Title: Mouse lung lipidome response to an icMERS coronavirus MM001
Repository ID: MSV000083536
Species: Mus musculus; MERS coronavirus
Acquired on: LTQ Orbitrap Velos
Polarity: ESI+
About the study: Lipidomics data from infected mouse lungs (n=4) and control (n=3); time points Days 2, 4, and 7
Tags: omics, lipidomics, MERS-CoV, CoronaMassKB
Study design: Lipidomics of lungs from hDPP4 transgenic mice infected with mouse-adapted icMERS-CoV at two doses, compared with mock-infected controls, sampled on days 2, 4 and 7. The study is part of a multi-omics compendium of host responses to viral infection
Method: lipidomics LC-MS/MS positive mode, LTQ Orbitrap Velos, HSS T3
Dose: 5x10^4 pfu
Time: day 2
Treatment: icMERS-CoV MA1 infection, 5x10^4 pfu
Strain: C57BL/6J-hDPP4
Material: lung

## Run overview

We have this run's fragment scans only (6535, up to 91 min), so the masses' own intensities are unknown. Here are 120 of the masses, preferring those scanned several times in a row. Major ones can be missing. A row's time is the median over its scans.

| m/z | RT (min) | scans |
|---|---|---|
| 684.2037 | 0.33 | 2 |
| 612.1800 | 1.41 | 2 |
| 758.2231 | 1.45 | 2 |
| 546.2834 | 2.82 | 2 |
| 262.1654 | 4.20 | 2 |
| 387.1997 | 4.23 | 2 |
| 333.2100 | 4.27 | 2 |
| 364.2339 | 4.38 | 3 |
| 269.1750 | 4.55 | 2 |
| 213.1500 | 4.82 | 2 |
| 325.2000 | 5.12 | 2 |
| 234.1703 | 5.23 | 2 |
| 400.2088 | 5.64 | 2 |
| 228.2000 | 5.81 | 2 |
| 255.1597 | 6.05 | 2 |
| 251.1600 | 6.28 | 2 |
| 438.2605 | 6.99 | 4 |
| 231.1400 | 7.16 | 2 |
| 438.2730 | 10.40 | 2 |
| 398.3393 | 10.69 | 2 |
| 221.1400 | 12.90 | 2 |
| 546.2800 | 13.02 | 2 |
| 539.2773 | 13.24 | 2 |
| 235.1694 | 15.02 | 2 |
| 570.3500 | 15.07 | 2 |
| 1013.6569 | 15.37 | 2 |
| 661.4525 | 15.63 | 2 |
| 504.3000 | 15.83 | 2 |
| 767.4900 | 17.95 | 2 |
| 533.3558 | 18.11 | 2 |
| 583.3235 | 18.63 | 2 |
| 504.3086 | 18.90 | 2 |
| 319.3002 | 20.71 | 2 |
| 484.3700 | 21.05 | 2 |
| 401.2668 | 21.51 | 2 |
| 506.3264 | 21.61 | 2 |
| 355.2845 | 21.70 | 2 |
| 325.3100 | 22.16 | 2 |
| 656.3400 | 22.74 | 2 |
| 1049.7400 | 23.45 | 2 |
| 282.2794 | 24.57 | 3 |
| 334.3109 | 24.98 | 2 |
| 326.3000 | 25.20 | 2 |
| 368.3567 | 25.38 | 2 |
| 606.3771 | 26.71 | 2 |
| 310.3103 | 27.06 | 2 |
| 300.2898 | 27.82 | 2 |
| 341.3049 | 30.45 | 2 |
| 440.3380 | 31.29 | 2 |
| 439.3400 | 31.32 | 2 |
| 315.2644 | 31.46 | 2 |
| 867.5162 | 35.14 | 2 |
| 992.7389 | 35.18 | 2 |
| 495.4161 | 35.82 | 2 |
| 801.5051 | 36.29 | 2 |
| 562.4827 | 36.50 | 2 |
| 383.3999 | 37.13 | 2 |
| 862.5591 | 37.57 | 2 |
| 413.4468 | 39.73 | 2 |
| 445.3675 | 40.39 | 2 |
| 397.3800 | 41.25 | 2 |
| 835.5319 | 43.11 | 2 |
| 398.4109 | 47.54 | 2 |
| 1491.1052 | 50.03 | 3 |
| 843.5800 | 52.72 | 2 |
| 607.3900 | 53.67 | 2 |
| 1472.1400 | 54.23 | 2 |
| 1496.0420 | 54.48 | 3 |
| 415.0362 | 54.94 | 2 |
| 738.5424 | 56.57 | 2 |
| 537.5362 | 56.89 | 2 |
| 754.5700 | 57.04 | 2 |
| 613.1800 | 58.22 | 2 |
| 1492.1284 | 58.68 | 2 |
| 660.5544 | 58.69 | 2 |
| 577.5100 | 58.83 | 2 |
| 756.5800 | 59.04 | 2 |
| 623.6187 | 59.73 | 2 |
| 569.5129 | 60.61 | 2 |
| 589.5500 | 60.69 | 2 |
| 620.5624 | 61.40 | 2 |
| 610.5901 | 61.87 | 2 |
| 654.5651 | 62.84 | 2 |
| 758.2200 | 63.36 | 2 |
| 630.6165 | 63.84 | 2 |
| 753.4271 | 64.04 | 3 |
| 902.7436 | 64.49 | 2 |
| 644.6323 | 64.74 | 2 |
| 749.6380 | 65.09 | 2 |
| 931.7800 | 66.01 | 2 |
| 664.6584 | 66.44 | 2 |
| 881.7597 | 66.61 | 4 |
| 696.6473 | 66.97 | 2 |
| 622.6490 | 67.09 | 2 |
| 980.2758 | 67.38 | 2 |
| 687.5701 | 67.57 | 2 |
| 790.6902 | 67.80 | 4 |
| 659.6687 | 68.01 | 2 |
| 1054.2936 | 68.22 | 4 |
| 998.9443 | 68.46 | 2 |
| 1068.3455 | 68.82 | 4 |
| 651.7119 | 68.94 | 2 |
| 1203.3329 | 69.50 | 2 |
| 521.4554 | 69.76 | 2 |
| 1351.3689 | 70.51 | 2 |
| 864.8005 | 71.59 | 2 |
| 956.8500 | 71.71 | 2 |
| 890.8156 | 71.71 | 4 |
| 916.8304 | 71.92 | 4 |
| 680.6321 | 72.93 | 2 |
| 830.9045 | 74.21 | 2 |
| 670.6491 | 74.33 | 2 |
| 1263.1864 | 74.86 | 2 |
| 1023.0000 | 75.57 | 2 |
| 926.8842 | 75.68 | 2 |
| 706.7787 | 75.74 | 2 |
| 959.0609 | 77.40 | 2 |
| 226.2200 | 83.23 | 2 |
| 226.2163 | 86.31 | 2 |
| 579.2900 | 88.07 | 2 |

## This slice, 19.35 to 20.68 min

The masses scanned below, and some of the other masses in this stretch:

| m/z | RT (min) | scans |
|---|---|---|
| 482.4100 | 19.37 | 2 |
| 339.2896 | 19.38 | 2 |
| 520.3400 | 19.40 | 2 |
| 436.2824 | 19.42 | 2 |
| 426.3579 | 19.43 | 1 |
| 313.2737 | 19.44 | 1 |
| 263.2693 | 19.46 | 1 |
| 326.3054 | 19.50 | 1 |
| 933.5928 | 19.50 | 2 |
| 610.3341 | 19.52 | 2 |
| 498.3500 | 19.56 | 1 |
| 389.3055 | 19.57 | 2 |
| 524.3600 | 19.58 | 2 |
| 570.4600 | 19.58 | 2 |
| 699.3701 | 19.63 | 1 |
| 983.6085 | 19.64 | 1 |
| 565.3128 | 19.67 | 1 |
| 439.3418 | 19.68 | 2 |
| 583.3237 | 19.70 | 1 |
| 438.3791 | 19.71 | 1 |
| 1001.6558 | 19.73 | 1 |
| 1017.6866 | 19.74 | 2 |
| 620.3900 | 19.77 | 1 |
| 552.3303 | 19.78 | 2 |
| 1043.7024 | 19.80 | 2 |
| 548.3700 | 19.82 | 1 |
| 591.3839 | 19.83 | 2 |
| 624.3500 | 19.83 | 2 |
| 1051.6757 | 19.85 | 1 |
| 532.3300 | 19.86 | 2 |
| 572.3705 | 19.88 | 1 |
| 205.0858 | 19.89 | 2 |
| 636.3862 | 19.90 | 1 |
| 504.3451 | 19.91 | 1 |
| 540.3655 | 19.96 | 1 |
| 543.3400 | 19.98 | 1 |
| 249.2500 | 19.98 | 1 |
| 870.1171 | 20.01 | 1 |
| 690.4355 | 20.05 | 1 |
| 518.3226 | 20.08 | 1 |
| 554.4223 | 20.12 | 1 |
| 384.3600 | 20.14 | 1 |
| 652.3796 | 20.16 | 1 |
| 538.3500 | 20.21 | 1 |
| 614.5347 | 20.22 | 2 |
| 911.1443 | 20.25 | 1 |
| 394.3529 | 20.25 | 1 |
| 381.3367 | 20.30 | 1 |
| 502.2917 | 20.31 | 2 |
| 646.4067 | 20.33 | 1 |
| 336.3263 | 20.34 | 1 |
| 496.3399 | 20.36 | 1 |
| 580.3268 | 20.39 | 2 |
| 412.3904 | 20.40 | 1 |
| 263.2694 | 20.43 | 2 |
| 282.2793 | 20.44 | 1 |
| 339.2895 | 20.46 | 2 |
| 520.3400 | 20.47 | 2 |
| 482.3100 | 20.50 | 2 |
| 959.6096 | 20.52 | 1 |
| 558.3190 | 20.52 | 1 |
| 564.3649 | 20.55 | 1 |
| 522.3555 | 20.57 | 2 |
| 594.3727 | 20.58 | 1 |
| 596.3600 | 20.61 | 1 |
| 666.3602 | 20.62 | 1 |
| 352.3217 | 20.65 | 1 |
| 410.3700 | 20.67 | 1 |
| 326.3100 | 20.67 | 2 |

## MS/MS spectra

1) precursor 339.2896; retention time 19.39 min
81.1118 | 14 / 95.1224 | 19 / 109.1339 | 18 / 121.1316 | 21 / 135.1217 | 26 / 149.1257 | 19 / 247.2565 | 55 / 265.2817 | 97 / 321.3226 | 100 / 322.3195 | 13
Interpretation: Ion formula C21H39O3+; adduct and structure open. This scan alone may not settle the call. Some main peaks are unassigned, so the spectrum may be mixed.

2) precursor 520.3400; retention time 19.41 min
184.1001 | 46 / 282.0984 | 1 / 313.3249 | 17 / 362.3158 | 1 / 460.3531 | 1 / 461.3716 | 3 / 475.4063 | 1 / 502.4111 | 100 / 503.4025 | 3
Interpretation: Ion formula C26H51NO7P+; adduct and structure open. This scan alone may not settle the call. Some main peaks are unassigned, so the spectrum may be mixed.

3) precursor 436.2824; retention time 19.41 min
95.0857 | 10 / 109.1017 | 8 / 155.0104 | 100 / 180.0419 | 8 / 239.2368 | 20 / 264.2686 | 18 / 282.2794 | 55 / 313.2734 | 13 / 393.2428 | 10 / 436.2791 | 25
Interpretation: A weak lead: LPE O-16:2, C21H42NO6P, [M+H]+. Confidence 0.68.
Fragment ions:
- 95.0857: C7H11+
- 109.1017: C8H13+
- 155.0104: C3H8O5P+
- 180.0419: C5H11NO4P+
- 239.2368: C16H31O+
- 264.2686: C18H34N+
- 282.2794: C18H36NO+
- 313.2734: C19H37O3+
- 393.2428: C19H38O6P+ (loss of C2H5N)
- 436.2791: C21H43NO6P+ (precursor)

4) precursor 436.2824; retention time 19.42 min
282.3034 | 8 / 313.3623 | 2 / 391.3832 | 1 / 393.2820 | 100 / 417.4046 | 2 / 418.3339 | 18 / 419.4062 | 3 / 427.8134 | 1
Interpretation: Ion formula C21H43NO6P+; adduct and structure open. This scan alone may not settle the call. Some main peaks are unassigned, so the spectrum may be mixed.

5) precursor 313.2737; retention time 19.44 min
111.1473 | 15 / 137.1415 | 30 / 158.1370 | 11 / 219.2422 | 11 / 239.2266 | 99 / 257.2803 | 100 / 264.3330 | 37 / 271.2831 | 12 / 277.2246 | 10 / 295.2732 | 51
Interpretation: Ion formula C19H37O3+; adduct and structure open. This scan alone may not settle the call.

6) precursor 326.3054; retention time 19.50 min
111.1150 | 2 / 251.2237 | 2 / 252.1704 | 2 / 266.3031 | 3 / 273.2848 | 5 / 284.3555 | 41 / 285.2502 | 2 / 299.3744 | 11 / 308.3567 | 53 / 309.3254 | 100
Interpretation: Ion formula C20H40NO2+; adduct and structure open.

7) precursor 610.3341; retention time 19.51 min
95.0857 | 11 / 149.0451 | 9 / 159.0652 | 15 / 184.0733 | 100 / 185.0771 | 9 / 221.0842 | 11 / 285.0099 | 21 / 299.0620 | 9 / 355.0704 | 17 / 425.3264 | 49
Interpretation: Likely siloxane background ion. Confidence 0.95.

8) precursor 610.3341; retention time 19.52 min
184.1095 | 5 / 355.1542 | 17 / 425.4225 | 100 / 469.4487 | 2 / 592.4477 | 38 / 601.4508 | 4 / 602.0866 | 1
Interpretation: Likely siloxane background ion. This scan alone may not settle the call. Confidence 0.93.

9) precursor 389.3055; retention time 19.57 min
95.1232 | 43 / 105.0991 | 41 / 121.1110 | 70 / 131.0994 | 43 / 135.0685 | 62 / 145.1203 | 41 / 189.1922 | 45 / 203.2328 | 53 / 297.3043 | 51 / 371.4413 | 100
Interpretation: Ion formula C25H41O3+; adduct and structure open. This scan alone may not settle the call. Some main peaks are unassigned, so the spectrum may be mixed.

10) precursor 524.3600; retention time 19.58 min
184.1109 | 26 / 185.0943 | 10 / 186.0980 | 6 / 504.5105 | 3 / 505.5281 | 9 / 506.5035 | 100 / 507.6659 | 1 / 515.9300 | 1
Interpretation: Ion formula probably C26H53NO7P+. What was isolated is the M+2 isotope of that ion.

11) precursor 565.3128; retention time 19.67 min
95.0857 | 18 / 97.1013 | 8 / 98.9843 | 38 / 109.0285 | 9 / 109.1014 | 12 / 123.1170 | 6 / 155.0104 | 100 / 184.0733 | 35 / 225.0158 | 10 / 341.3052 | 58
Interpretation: Fragments with one fitting formula: 123.1170 C9H15+, 109.1014 C8H13+, 97.1013 C7H13+, 95.0857 C7H11+. Formula candidates: C32H46NaO7+ 0.14.

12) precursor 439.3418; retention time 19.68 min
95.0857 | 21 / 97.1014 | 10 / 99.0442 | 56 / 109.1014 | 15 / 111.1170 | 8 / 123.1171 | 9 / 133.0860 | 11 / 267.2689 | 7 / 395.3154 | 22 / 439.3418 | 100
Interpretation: Formula candidates: C26H47O5+ 0.73. Top candidate: [M+H]+ of C26H46O5. Under C26H47O5+: assigned ions: 395.3154 C24H43O4+, 267.2689 C18H35O+, 123.1171 C9H15+, 111.1170 C8H15+, 109.1014 C8H13+, 99.0442 C5H7O2+, 97.1014 C7H13+, 95.0857 C7H11+.

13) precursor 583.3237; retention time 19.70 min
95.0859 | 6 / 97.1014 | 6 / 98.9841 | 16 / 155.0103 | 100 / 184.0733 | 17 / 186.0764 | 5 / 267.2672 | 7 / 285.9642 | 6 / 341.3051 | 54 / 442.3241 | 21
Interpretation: Probably LPI 18:0, C27H53O12P, as [M+H-H2O]+. Confidence 0.74.
Fragment ions:
- 95.0859: C7H11+
- 97.1014: C7H13+
- 98.9841: H4O4P+
- 155.0103: C3H8O5P+
- 267.2672: C18H35O+
- 341.3051: C21H41O3+

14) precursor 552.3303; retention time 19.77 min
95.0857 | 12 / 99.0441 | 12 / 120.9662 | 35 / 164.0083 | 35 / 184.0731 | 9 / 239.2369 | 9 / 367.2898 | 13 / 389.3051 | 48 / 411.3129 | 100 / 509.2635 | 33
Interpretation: Ion formula probably C26H51NO9P+. Confidence 0.89. Likely class: Glycerophospholipids.
Fragment ions:
- 95.0857: C7H11+
- 99.0441: C5H7O2+
- 184.0731: C5H15NO4P+
- 239.2369: C16H31O+
- 389.3051: C25H41O3+
- 411.3129: C24H43O5+

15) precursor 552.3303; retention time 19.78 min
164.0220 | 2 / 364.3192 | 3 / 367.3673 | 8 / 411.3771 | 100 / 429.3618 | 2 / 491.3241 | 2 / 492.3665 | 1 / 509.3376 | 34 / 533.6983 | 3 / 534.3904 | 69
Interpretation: Ion formula probably C26H51NO9P+. This scan alone may not settle the call. Some main peaks are unassigned, so the spectrum may be mixed.

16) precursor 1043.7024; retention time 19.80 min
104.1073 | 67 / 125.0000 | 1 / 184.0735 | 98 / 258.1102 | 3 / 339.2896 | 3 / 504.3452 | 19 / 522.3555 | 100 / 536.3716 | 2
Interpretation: Ion formula C52H105N2O14P2+; adduct and structure open. Confidence 0.99. Likely class: Glycerophospholipids.
Fragment ions:
- 104.1073: C5H14NO+
- 184.0735: C5H15NO4P+

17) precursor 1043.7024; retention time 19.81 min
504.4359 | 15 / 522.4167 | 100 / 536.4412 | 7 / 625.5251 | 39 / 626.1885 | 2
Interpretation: Ion formula C52H105N2O14P2+; adduct and structure open. This scan alone may not settle the call. Some main peaks are unassigned, so the spectrum may be mixed.

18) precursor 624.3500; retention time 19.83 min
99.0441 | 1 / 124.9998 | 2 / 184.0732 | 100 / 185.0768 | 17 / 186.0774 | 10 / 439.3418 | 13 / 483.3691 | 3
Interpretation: A weak lead: PS 23:1;O, C29H54NO11P, [M+H]+. Confidence 0.87.
Fragment ions:
- 184.0732: C5H15NO4P+
- 186.0774: C8H12NO4+
- 439.3418: C26H47O5+

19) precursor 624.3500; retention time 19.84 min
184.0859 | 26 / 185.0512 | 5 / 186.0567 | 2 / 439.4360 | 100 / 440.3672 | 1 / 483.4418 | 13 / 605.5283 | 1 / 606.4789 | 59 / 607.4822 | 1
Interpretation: Ion formula C29H55NO11P+; adduct and structure open. This scan alone may not settle the call. Some main peaks are unassigned, so the spectrum may be mixed.

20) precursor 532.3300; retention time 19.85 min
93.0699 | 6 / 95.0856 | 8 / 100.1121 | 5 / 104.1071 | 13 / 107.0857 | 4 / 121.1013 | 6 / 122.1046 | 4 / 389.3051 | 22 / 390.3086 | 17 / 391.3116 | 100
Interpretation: Precursor loses C2H8NO4P to 391.3116. Fragments with one fitting formula: 121.1013 C9H13+, 104.1071 C5H14NO+, 95.0856 C7H11+, 93.0699 C7H9+.

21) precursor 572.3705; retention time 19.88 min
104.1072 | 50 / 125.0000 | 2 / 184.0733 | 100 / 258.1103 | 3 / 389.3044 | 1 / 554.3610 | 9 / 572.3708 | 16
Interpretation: Level 3: LPC 22:4 | C30H54NO7P | [M+H]+.
Fragment ions:
- 104.1072: C5H14NO+
- 184.0733: C5H15NO4P+
- 554.3610: C30H53NO6P+ (loss of H2O)
- 572.3708: C30H55NO7P+ (precursor)

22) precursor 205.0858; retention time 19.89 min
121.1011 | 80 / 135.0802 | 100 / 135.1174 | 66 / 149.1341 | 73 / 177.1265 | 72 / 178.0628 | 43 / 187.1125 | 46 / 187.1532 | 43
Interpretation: Ion formula probably C12H13O3+. This spectrum alone may not be enough to confirm it.

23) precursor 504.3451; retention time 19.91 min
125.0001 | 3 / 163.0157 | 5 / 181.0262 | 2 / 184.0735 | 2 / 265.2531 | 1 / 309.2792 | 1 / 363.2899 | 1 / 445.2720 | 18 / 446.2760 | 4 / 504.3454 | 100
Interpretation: Ion formula C26H51NO6P+; adduct and structure open. Confidence 0.98. Likely class: Glycerophospholipids.
Fragment ions:
- 125.0001: C2H6O4P+
- 163.0157: C5H8O4P+
- 181.0262: C5H10O5P+
- 184.0735: C5H15NO4P+
- 265.2531: C18H33O+
- 445.2720: C23H42O6P+ (loss of C3H9N)
- 504.3454: C26H51NO6P+ (precursor)

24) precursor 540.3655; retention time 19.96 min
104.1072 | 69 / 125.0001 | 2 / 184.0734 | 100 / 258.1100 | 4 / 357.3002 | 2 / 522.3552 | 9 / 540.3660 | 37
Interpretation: Ion C26H55NO8P+, likely [M+H]+ of C26H54NO8P; structure open. Confidence 0.91. Likely class: Glycerophospholipids.
Fragment ions:
- 104.1072: C5H14NO+
- 184.0734: C5H15NO4P+
- 522.3552: C26H53NO7P+ (loss of H2O)
- 540.3660: C26H55NO8P+ (precursor)

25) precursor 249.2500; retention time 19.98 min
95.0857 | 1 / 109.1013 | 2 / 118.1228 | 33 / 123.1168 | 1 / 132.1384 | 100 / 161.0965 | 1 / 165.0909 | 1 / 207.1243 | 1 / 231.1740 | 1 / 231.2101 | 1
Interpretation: Unknown.

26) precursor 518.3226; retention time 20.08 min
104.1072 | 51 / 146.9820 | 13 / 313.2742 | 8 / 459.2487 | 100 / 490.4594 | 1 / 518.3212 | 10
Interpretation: [M+Na]+ of LPC 16:0, C24H50NO7P. Confidence 0.97.
Fragment ions:
- 104.1072: C5H14NO+
- 146.9820: C2H5NaO4P+
- 313.2742: C19H37O3+
- 459.2487: C21H41NaO7P+ (loss of C3H9N)
- 518.3212: C24H50NNaO7P+ (precursor)

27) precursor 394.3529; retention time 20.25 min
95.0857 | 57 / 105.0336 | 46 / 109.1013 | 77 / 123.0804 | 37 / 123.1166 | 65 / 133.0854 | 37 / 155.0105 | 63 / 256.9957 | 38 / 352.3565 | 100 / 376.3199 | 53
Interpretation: Fragments with one fitting formula: 109.1013 C8H13+, 95.0857 C7H11+.

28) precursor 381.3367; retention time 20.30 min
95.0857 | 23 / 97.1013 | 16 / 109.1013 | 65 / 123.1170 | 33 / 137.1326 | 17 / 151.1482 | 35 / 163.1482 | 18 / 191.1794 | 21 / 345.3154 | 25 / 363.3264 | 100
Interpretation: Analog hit: FA 22:1 | [M+H]+ | delta +42.0106 | +C2H2O. (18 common, 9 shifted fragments) Likely C24H44O3, observed as [M+H]+. The link is tentative.
Fragment ions:
- 95.0857: C7H11+
- 97.1013: C7H13+
- 109.1013: C8H13+
- 123.1170: C9H15+
- 137.1326: C10H17+
- 151.1482: C11H19+
- 163.1482: C12H19+
- 191.1794: C14H23+
- 345.3154: C24H41O+ (loss of 2 H2O)
- 363.3264: C24H43O2+ (loss of H2O)

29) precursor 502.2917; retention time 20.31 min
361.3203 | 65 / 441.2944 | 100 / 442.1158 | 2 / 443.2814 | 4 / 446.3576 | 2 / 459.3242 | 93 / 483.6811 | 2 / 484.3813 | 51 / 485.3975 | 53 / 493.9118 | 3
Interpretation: Ion formula C23H46NNaO7P+; adduct and structure open. This scan alone may not settle the call. Some main peaks are unassigned, so the spectrum may be mixed.

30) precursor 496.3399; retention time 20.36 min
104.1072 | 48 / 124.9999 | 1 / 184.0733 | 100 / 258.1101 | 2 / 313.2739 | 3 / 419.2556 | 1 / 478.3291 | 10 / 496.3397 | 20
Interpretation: Level 3: LPC 16:0 | C24H50NO7P | [M+H]+.
Fragment ions:
- 104.1072: C5H14NO+
- 184.0733: C5H15NO4P+
- 478.3291: C24H49NO6P+ (loss of H2O)
- 496.3397: C24H51NO7P+ (precursor)

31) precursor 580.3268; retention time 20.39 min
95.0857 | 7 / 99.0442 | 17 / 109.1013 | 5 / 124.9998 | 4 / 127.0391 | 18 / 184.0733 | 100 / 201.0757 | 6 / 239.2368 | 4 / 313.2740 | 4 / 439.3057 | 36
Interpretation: Ion formula probably C27H51NO10P+. Confidence 0.89.
Fragment ions:
- 95.0857: C7H11+
- 99.0442: C5H7O2+
- 109.1013: C8H13+
- 127.0391: C6H7O3+
- 184.0733: C5H15NO4P+
- 201.0757: C9H13O5+
- 439.3057: C25H43O6+

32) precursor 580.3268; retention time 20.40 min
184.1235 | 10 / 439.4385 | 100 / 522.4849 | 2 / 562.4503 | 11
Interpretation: Ion formula probably C27H51NO10P+. This scan alone may not settle the call. Some main peaks are unassigned, so the spectrum may be mixed.

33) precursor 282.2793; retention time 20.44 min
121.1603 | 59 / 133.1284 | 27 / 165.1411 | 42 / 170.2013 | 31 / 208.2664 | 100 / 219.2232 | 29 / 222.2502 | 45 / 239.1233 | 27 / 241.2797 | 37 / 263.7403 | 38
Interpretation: Ion formula probably C18H36NO+.

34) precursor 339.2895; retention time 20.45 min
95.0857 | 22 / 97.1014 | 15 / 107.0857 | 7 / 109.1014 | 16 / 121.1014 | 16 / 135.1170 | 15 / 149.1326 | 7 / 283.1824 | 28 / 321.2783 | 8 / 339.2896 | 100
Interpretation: Ion C21H39O3+, likely [M+H]+ of C21H38O3; structure open. Confidence 0.73.
Fragment ions:
- 95.0857: C7H11+
- 97.1014: C7H13+
- 107.0857: C8H11+
- 109.1014: C8H13+
- 121.1014: C9H13+
- 135.1170: C10H15+
- 149.1326: C11H17+
- 321.2783: C21H37O2+ (loss of H2O)
- 339.2896: C21H39O3+ (precursor)

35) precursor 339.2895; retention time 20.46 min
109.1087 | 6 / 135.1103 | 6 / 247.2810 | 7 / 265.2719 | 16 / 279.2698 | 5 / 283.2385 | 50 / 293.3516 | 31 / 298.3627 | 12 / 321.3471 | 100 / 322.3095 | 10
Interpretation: Ion formula C21H39O3+; adduct and structure open. This scan alone may not settle the call. Some main peaks are unassigned, so the spectrum may be mixed.

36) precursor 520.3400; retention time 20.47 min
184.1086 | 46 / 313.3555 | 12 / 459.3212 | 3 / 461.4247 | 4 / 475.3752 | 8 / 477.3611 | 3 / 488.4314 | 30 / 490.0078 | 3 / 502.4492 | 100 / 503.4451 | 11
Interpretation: Ion formula C26H51NO7P+; adduct and structure open. This scan alone may not settle the call. Some main peaks are unassigned, so the spectrum may be mixed.

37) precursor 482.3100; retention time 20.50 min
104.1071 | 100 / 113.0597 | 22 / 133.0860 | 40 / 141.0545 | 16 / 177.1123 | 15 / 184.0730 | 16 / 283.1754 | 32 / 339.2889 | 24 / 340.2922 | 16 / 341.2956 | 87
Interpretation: Fragments with one fitting formula: 104.1071 C5H14NO+. Formula candidates: C26H44NO7+ 0.40.

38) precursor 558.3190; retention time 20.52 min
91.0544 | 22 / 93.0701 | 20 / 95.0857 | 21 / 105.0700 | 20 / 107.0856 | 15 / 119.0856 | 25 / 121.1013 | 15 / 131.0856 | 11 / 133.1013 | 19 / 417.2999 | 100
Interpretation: Ion formula C28H49NO8P+; adduct and structure open. Confidence 1.00. Likely class: Glycerophospholipids.
Fragment ions:
- 91.0544: C7H7+
- 93.0701: C7H9+
- 95.0857: C7H11+
- 105.0700: C8H9+
- 107.0856: C8H11+
- 119.0856: C9H11+
- 121.1013: C9H13+
- 131.0856: C10H11+
- 133.1013: C10H13+
- 417.2999: C26H41O4+

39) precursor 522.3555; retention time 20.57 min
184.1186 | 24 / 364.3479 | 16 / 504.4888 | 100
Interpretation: Ion formula C26H53NO7P+; adduct and structure open. This scan alone may not settle the call. Some main peaks are unassigned, so the spectrum may be mixed.

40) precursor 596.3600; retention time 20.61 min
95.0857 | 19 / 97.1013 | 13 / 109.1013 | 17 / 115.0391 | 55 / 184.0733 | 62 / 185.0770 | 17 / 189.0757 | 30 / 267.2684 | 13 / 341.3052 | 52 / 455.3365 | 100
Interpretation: Ion formula C28H55NO10P+; adduct and structure open. Confidence 0.98. Likely class: Glycerophospholipids.
Fragment ions:
- 95.0857: C7H11+
- 97.1013: C7H13+
- 109.1013: C8H13+
- 115.0391: C5H7O3+
- 184.0733: C5H15NO4P+
- 189.0757: C8H13O5+
- 267.2684: C18H35O+
- 341.3052: C21H41O3+
- 455.3365: C26H47O6+

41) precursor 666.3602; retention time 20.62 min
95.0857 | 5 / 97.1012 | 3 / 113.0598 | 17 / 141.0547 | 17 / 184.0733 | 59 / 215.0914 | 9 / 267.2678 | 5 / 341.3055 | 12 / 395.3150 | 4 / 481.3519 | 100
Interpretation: A weak lead: PS 25:2;O2, C31H56NO12P, [M+H]+. Confidence 0.77.
Fragment ions:
- 95.0857: C7H11+
- 113.0598: C6H9O2+
- 141.0547: C7H9O3+
- 184.0733: C5H15NO4P+
- 215.0914: C10H15O5+
- 267.2678: C18H35O+
- 341.3055: C21H41O3+
- 395.3150: C24H43O4+
- 481.3519: C28H49O6+

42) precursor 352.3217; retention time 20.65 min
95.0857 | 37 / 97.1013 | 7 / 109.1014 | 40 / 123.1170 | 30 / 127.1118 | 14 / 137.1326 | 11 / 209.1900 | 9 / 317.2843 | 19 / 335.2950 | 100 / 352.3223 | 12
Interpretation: Ion formula C22H42NO2+; adduct and structure open. Confidence 0.99.
Fragment ions:
- 95.0857: C7H11+
- 97.1013: C7H13+
- 109.1014: C8H13+
- 123.1170: C9H15+
- 127.1118: C8H15O+
- 137.1326: C10H17+
- 209.1900: C14H25O+
- 317.2843: C22H37O+ (loss of H2O + NH3)
- 335.2950: C22H39O2+ (loss of NH3)
- 352.3223: C22H42NO2+ (precursor)

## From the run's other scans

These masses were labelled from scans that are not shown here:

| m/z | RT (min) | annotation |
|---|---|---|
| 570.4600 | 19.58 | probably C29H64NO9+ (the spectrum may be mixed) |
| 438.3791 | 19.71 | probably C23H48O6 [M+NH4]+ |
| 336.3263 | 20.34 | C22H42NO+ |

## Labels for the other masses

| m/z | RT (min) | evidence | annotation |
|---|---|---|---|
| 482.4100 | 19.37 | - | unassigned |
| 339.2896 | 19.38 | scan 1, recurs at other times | probably C21H39O3+ (the spectrum may be mixed) (perhaps background, or a peak's tail) |
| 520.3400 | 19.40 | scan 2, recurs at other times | probably C26H51NO7P+ (the spectrum may be mixed) (perhaps background, or a peak's tail) |
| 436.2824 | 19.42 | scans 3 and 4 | tentatively LPE O-16:2, C21H42NO6P [M+H]+ |
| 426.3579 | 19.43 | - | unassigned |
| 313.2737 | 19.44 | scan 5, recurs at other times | probably C19H37O3+ (perhaps background, or a peak's tail) |
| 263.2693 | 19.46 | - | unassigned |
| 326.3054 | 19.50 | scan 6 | probably C20H40NO2+ |
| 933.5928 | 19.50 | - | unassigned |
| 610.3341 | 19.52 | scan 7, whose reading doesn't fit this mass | unassigned |
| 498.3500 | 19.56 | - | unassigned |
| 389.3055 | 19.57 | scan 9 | probably C25H41O3+ (the spectrum may be mixed) |
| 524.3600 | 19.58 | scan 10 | perhaps an isotope peak of C26H53NO7P+ |
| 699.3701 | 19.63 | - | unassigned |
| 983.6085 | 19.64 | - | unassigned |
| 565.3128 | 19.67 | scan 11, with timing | probably [M+H-2H2O]+ of the molecule that gives 583.3237 (likely LPI 18:0) |
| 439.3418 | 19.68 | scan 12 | unassigned |
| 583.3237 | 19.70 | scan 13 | likely LPI 18:0, C27H53O12P [M+H-H2O]+ |
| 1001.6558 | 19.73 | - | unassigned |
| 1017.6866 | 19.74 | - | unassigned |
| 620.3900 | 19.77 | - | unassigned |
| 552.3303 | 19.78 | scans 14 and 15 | tentatively C26H51NO9P+ |
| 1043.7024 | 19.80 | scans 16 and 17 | C52H105N2O14P2+ |
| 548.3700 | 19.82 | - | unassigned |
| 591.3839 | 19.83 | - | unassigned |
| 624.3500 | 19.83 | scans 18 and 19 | tentatively PS 23:1;O, C29H54NO11P [M+H]+ |
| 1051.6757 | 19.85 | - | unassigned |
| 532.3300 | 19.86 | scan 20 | unassigned |
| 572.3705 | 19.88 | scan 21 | LPC 22:4, C30H54NO7P [M+H]+ |
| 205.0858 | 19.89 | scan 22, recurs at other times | tentatively C12H13O3+ (perhaps background, or a peak's tail) |
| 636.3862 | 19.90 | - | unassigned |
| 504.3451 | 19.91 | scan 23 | C26H51NO6P+ |
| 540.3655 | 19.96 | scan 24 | probably C26H54NO8P [M+H]+ |
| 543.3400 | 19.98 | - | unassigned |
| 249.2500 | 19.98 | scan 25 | unassigned |
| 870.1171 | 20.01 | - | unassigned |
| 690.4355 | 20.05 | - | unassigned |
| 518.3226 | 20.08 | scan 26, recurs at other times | LPC 16:0, C24H50NO7P [M+Na]+ (perhaps background, or a peak's tail) |
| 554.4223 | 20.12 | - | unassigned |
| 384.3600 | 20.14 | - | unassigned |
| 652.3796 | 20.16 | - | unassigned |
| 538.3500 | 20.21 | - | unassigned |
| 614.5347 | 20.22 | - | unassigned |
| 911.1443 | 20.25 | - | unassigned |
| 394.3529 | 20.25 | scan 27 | unassigned |
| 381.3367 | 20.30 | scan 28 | probably C24H44O3 [M+H]+ |
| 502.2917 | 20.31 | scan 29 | probably C23H46NNaO7P+ (the spectrum may be mixed) |
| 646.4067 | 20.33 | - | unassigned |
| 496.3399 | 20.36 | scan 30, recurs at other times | LPC 16:0, C24H50NO7P [M+H]+ (perhaps background, or a peak's tail) |
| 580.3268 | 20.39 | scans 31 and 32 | tentatively C27H51NO10P+ |
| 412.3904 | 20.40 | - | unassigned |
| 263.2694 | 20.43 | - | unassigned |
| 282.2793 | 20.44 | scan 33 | tentatively C18H36NO+ |
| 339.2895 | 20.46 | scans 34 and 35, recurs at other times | probably C21H38O3 [M+H]+ (perhaps background, or a peak's tail) |
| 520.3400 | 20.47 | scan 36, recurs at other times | probably C26H51NO7P+ (the spectrum may be mixed) (perhaps background, or a peak's tail) |
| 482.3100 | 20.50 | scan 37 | unassigned |
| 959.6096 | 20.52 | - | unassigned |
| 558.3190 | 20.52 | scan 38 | C28H49NO8P+ |
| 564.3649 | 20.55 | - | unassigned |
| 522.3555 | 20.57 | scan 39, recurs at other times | probably C26H53NO7P+ (the spectrum may be mixed) (perhaps background, or a peak's tail) |
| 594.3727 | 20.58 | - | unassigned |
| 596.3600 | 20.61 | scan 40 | C28H55NO10P+ |
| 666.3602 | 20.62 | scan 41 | tentatively PS 25:2;O2, C31H56NO12P [M+H]+ |
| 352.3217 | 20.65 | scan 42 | C22H42NO2+ |
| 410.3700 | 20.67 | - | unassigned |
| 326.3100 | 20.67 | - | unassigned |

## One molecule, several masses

- At 19.70 min, 2 masses probably come from one molecule, likely LPI 18:0 (C27H53O12P): 583.3237 [M+H-H2O]+ and 565.3128 [M+H-2H2O]+.